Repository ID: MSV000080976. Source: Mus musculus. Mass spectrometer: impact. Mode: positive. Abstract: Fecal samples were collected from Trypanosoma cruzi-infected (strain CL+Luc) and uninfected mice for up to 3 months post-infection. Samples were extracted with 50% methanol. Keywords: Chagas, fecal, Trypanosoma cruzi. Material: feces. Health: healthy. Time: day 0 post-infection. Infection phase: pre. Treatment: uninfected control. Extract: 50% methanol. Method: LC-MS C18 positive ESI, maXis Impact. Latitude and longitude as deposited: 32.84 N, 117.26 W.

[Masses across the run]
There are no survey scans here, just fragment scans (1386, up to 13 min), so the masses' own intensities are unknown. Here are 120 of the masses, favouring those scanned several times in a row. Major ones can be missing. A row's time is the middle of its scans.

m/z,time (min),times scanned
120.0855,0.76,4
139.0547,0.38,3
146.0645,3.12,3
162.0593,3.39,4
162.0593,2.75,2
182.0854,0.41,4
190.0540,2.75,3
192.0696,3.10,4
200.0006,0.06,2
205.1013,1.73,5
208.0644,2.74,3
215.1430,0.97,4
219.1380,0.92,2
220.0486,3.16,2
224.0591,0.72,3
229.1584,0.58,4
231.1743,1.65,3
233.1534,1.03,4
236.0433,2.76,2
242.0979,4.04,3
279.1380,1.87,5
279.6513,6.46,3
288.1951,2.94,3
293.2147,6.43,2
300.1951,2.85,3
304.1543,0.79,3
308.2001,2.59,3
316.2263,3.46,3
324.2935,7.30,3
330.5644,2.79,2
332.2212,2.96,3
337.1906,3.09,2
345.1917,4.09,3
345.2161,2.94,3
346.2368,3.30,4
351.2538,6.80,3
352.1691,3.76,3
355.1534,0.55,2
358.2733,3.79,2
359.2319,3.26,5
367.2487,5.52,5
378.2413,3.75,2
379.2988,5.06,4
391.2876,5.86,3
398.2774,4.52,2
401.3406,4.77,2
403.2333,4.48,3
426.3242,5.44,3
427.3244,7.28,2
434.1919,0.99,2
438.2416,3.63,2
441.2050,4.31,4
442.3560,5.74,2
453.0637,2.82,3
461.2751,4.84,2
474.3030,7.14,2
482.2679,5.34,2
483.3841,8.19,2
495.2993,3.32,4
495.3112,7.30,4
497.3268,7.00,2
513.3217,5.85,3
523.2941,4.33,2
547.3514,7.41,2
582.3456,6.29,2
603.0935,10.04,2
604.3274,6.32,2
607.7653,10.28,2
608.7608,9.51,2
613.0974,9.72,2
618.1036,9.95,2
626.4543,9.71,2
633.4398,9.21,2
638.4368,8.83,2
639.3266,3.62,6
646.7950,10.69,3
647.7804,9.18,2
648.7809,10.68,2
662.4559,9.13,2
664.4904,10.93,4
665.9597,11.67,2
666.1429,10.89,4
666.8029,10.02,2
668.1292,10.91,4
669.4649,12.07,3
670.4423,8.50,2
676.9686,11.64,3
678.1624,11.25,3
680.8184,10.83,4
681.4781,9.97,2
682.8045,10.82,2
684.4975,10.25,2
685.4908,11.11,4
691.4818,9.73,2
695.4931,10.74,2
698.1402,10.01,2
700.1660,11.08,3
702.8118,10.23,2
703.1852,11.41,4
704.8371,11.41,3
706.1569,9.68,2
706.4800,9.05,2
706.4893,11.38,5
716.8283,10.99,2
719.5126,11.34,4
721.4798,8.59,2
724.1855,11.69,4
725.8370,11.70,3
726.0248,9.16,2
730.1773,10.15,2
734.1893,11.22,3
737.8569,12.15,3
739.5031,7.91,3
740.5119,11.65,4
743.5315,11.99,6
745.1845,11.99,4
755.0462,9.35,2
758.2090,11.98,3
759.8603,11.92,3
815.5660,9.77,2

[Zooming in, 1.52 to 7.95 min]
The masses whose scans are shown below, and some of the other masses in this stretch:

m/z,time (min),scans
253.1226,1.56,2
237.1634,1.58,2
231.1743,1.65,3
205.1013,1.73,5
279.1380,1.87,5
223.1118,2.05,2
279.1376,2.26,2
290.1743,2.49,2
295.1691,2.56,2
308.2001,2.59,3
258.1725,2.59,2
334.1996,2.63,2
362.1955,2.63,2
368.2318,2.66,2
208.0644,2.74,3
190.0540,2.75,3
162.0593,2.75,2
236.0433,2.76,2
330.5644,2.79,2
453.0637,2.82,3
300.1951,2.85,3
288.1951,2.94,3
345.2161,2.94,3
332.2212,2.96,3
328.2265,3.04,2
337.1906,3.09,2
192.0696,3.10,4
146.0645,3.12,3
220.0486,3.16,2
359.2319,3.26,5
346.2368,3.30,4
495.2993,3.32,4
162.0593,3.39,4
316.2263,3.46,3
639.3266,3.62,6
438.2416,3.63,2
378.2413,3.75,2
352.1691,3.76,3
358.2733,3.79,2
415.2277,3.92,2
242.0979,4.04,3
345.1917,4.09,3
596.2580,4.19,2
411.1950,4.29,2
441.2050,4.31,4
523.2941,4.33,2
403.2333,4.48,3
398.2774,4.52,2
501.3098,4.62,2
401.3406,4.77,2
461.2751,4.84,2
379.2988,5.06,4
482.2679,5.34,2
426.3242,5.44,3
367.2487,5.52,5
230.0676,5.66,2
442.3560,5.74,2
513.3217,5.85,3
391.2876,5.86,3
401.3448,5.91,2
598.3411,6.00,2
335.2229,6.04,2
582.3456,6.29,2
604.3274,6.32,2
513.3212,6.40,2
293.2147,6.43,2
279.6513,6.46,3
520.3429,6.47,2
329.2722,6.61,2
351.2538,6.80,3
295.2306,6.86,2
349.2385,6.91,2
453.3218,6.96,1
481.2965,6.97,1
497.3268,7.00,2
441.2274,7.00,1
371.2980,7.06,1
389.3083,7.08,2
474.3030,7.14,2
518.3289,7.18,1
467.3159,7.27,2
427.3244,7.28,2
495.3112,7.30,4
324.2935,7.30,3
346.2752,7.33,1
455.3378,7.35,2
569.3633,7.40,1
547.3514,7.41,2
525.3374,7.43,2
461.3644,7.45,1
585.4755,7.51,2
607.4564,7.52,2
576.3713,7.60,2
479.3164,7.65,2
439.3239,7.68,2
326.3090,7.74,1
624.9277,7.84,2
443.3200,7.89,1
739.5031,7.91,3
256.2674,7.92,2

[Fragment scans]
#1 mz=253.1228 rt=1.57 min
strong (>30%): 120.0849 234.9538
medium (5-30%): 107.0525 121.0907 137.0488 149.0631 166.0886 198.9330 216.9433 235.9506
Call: Tentative composition C12H17N2O4+. Much of the strong signal is not assigned to this ion.

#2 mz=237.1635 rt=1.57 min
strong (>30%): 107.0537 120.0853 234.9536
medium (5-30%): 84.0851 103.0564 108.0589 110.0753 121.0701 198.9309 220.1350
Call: Tentative composition C13H21N2O2+. The call may need more than this one scan. Much of the strong signal is not assigned to this ion.

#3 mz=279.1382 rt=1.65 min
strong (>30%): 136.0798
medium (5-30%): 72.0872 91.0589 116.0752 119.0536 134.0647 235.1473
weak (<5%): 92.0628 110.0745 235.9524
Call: Tentative composition C14H19N2O4+. A better scan would help confirm this. Much of the strong signal is not assigned to this ion.

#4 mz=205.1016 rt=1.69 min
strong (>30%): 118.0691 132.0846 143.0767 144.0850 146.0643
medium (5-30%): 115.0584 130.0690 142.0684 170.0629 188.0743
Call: Likely formula C11H12N2O2 ([M+H]+, ion C11H13N2O2+). Much of the strong signal is not assigned to this ion.

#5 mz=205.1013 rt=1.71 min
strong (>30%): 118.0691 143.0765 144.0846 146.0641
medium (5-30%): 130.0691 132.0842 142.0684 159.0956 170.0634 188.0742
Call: Likely formula C11H12N2O2 ([M+H]+, ion C11H13N2O2+). Much of the strong signal is not assigned to this ion.

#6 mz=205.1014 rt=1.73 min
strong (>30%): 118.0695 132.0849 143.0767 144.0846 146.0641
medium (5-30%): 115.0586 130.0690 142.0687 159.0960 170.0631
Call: Likely formula C11H12N2O2 ([M+H]+, ion C11H13N2O2+). Much of the strong signal is not assigned to this ion.

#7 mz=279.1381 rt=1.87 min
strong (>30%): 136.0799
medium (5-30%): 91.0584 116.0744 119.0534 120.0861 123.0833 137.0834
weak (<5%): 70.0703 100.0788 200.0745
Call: Tentative composition C14H19N2O4+. A better scan would help confirm this. Much of the strong signal is not assigned to this ion.

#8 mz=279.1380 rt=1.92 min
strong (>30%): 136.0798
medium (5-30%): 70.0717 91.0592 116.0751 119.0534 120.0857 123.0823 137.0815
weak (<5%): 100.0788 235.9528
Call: Tentative composition C14H19N2O4+. A better scan would help confirm this. Much of the strong signal is not assigned to this ion.

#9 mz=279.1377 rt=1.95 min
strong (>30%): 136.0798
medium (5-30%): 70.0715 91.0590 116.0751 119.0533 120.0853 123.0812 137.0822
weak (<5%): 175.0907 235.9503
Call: Tentative composition C14H19N2O4+. A better scan would help confirm this. Much of the strong signal is not assigned to this ion.

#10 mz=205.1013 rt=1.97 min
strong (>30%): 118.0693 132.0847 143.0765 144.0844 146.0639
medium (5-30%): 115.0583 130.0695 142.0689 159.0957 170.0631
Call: Likely formula C11H12N2O2 ([M+H]+, ion C11H13N2O2+). Much of the strong signal is not assigned to this ion.

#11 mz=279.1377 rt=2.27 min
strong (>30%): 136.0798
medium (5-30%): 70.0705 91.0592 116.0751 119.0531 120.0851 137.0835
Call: Tentative composition C14H19N2O4+. A better scan would help confirm this. Much of the strong signal is not assigned to this ion.

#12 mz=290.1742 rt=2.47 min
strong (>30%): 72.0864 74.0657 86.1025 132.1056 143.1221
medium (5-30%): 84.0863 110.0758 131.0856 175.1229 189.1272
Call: No confident formula. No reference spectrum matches.

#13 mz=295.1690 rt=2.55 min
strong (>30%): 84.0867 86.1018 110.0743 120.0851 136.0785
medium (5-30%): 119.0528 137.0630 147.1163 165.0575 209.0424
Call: The ion is C15H23N2O4+. A better scan would help confirm this. Much of the strong signal is not assigned to this ion.

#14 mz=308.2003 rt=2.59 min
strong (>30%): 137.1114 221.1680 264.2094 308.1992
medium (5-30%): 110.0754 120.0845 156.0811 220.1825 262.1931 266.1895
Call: Tentative composition C16H26N3O3+. A better scan would help confirm this.

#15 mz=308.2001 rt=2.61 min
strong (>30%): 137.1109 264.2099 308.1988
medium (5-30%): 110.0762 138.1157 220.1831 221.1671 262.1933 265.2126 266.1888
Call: Likely formula C16H25N3O3 ([M+H]+, ion C16H26N3O3+). A better scan would help confirm this.
Annotated peaks:
- 220.1831 = C13H22N3+
- 221.1671 = C13H21N2O+
- 262.1933 = C15H24N3O+
- 264.2099 = C15H26N3O+
- 266.1888 = C14H24N3O2+
- 308.1988 = C16H26N3O3+ precursor

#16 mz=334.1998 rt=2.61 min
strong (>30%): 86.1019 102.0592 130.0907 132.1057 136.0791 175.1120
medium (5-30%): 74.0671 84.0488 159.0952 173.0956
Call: No confident formula. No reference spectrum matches.

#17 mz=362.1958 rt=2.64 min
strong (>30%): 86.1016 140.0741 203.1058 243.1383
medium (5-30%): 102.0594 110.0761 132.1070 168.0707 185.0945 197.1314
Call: The ion is C15H28N3O7+. A better scan would help confirm this.

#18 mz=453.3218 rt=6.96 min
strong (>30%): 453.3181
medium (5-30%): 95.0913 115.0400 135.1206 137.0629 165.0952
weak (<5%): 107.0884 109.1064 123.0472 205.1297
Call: Tentative composition C24H46NaO6+. A better scan would help confirm this.

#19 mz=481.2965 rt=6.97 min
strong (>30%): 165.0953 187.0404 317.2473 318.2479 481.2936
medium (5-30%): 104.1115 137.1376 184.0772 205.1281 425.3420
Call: Tentative composition C28H42NaO5+. This ion alone may not settle the call.

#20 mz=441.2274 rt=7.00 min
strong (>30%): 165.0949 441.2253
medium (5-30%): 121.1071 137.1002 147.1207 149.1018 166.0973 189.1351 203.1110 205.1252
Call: The ion is C24H34NaO6+. A better scan would help confirm this. Much of the strong signal is not assigned to this ion.

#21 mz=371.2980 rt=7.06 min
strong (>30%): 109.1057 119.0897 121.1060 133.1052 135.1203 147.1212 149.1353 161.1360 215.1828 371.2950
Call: Tentative composition C25H39O2+. A better scan would help confirm this. Much of the strong signal is not assigned to this ion.

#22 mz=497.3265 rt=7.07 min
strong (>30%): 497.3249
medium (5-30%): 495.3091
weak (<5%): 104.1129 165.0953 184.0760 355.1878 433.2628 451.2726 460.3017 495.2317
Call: Tentative composition C29H46NaO5+. A better scan would help confirm this.

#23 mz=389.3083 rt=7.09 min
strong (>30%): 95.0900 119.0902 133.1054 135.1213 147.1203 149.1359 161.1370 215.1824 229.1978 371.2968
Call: The ion is C25H41O3+. A better scan would help confirm this. Much of the strong signal is not assigned to this ion.

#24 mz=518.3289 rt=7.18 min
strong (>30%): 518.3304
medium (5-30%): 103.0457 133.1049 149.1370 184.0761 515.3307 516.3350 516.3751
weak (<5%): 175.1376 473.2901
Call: Tentative composition C26H49NO7P+.

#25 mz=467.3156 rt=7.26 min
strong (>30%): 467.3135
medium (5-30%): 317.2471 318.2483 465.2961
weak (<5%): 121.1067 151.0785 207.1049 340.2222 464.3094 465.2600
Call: Tentative composition C28H44NaO4+. A better scan would help confirm this.

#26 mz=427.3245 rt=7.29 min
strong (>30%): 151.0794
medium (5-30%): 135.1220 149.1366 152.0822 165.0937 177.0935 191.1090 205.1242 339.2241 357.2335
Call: Tentative composition C28H43O3+. Much of the strong signal is not assigned to this ion.

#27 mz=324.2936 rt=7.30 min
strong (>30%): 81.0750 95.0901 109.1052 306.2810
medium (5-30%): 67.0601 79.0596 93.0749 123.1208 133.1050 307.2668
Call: The ion is C20H38NO2+. A better scan would help confirm this. Much of the strong signal is not assigned to this ion.

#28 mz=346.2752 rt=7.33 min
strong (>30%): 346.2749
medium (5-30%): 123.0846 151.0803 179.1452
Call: Tentative composition C22H36NO2+. A better scan would help confirm this.

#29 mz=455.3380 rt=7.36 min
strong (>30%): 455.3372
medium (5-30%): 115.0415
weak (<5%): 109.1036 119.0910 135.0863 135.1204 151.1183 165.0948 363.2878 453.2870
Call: Tentative composition C24H48NaO6+.

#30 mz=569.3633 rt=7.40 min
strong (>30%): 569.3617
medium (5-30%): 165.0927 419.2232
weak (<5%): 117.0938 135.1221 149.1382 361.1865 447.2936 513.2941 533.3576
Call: Tentative composition C33H49N2O6+.

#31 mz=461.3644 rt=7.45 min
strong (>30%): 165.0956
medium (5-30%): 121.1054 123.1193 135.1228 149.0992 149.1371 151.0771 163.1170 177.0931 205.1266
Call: The ion is C29H49O4+. A better scan would help confirm this. Much of the strong signal is not assigned to this ion.

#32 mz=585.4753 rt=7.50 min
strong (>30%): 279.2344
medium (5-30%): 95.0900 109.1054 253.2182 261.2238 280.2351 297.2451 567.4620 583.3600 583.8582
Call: Tentative composition C34H65O7+.
Annotated peaks:
- 253.2182 = C16H29O2+
- 261.2238 = C18H29O+
- 279.2344 = C18H31O2+
- 297.2451 = C18H33O3+
- 567.4620 = C34H63O6+

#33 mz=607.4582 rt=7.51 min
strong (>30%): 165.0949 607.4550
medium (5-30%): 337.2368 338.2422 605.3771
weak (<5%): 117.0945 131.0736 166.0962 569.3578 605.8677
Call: Tentative composition C34H64NaO7+. A better scan would help confirm this.

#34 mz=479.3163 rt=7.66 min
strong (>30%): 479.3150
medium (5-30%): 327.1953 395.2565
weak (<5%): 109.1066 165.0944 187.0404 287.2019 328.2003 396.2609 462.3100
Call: Likely formula C29H44O4 ([M+Na]+, ion C29H44NaO4+).
Annotated peaks:
- 187.0404 = C11H7O3+
- 395.2565 = C24H36NaO3+
- 479.3150 = C29H44NaO4+ precursor
Ranked candidates for C29H44O4 [M+Na]+:
- 0.08 CC(C)=CC(O)C(O)C(C)=CCCC(C)=CCCC1(C)CCc2c(C)c(O)c(C)c(C)c2O1 (in silico)
- 0.04 CC(=CCCC(C)=CCCC1(C)CCc2c(C)c(O)c(C)c(C)c2O1)CCC=C(CO)CO
- 0.88 other

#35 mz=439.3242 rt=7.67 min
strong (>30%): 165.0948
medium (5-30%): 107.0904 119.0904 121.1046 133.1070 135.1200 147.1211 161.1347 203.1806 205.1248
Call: No confident formula. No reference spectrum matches.

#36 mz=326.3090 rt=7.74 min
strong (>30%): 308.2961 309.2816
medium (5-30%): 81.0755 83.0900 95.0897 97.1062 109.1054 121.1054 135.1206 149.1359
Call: Likely formula C20H39NO2 ([M+H]+, ion C20H40NO2+). Much of the strong signal is not assigned to this ion.

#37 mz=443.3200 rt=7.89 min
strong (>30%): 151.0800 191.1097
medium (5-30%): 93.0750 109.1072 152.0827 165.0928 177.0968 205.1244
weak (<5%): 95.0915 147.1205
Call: Tentative composition C28H43O4+. A better scan would help confirm this. Much of the strong signal is not assigned to this ion.

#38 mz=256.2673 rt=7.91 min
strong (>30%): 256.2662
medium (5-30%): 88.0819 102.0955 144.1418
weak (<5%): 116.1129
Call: Tentative composition C16H34NO+. A better scan would help confirm this.

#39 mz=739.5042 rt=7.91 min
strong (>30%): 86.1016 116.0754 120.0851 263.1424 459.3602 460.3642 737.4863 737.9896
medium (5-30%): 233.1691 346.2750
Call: Tentative composition C42H67N4O7+. A better scan would help confirm this.

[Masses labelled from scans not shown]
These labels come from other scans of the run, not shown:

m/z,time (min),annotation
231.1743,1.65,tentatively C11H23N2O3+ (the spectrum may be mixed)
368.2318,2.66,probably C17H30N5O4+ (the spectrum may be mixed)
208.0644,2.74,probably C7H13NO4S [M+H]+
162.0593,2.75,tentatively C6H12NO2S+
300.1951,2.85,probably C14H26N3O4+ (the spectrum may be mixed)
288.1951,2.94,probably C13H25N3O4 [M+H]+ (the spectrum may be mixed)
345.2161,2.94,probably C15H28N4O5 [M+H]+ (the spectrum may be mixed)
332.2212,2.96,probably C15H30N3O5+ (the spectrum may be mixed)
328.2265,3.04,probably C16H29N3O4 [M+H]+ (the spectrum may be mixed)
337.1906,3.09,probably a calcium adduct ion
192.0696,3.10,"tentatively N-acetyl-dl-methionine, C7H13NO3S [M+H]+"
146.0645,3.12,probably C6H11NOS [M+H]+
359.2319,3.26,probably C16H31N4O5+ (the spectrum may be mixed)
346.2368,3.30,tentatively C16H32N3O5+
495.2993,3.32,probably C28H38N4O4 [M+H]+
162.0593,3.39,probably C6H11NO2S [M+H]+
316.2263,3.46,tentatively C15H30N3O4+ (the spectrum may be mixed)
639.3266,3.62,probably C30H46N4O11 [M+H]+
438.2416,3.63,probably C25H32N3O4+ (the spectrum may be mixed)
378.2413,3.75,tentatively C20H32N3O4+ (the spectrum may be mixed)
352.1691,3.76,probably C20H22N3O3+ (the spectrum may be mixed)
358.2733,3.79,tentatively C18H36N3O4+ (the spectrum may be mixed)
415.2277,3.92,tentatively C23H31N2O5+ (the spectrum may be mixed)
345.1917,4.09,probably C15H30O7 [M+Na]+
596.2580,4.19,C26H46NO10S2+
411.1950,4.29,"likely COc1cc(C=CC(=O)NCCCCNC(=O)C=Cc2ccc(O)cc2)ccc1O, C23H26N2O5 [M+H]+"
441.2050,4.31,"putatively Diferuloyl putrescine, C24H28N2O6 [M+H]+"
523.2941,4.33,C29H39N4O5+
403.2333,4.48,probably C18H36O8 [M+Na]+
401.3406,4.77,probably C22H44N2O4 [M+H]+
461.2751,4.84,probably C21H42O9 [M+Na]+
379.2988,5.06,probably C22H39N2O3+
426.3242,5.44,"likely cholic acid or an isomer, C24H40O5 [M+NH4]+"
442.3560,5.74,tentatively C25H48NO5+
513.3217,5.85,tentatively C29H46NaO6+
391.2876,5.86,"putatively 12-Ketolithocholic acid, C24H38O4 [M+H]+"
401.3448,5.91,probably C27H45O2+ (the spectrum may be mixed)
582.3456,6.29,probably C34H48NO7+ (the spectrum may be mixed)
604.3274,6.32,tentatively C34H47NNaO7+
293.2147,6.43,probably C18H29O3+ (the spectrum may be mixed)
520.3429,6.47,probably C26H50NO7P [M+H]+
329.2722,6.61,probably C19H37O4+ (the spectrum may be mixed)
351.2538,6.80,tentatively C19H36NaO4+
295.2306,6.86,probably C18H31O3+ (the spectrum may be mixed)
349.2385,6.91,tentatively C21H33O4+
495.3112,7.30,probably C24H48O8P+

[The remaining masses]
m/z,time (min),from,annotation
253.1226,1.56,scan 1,tentatively C12H17N2O4+ (the spectrum may be mixed)
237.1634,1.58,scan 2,tentatively C13H21N2O2+ (the spectrum may be mixed)
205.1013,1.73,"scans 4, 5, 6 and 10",probably C11H12N2O2 [M+H]+ (the spectrum may be mixed)
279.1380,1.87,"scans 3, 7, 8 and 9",tentatively C14H19N2O4+ (the spectrum may be mixed)
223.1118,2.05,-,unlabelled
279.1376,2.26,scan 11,tentatively C14H19N2O4+ (the spectrum may be mixed)
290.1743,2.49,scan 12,unlabelled
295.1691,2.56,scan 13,probably C15H23N2O4+ (the spectrum may be mixed)
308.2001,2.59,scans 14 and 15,probably C16H25N3O3 [M+H]+
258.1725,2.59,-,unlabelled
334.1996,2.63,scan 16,unlabelled
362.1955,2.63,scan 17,probably C15H28N3O7+
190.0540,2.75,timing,probably [M+H-H2O]+ of the molecule that gives 208.0644 (C7H13NO4S)
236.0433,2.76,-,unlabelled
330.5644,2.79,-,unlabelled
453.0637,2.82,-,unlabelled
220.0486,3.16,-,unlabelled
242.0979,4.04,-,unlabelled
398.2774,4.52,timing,probably [M+NH4]+ of the molecule that gives 403.2333 (C18H36O8)
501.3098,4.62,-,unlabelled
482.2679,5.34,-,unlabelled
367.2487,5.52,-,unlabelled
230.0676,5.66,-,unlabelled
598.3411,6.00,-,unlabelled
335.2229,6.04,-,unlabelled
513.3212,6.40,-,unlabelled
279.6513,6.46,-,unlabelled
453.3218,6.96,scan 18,tentatively C24H46NaO6+
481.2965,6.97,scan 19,tentatively C28H42NaO5+
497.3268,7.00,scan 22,tentatively C29H46NaO5+
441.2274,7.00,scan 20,probably C24H34NaO6+ (the spectrum may be mixed)
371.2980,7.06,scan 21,tentatively C25H39O2+ (the spectrum may be mixed)
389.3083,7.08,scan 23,probably C25H41O3+ (the spectrum may be mixed)
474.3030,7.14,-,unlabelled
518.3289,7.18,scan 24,tentatively C26H49NO7P+
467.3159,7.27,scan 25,tentatively C28H44NaO4+
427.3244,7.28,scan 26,tentatively C28H43O3+ (the spectrum may be mixed)
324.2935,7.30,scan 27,probably C20H38NO2+ (the spectrum may be mixed)
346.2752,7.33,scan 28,tentatively C22H36NO2+
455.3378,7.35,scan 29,tentatively C24H48NaO6+
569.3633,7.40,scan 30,tentatively C33H49N2O6+
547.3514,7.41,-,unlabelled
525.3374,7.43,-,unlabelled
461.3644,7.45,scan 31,probably C29H49O4+ (the spectrum may be mixed)
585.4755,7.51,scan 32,tentatively C34H65O7+
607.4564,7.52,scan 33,tentatively C34H64NaO7+
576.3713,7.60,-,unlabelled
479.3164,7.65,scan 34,probably C29H44O4 [M+Na]+
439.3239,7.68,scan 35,unlabelled
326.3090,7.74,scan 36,probably C20H39NO2 [M+H]+ (the spectrum may be mixed)
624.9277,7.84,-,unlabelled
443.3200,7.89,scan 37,tentatively C28H43O4+ (the spectrum may be mixed)
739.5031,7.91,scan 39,tentatively C42H67N4O7+
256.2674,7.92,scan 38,tentatively C16H34NO+

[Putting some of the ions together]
- At 2.74 min, 2 masses probably come from one molecule, C7H13NO4S: 208.0644 [M+H]+ and 190.0540 [M+H-H2O]+.
- At 4.48 min, 2 masses probably come from one molecule, C18H36O8: 403.2333 [M+Na]+ and 398.2774 [M+NH4]+.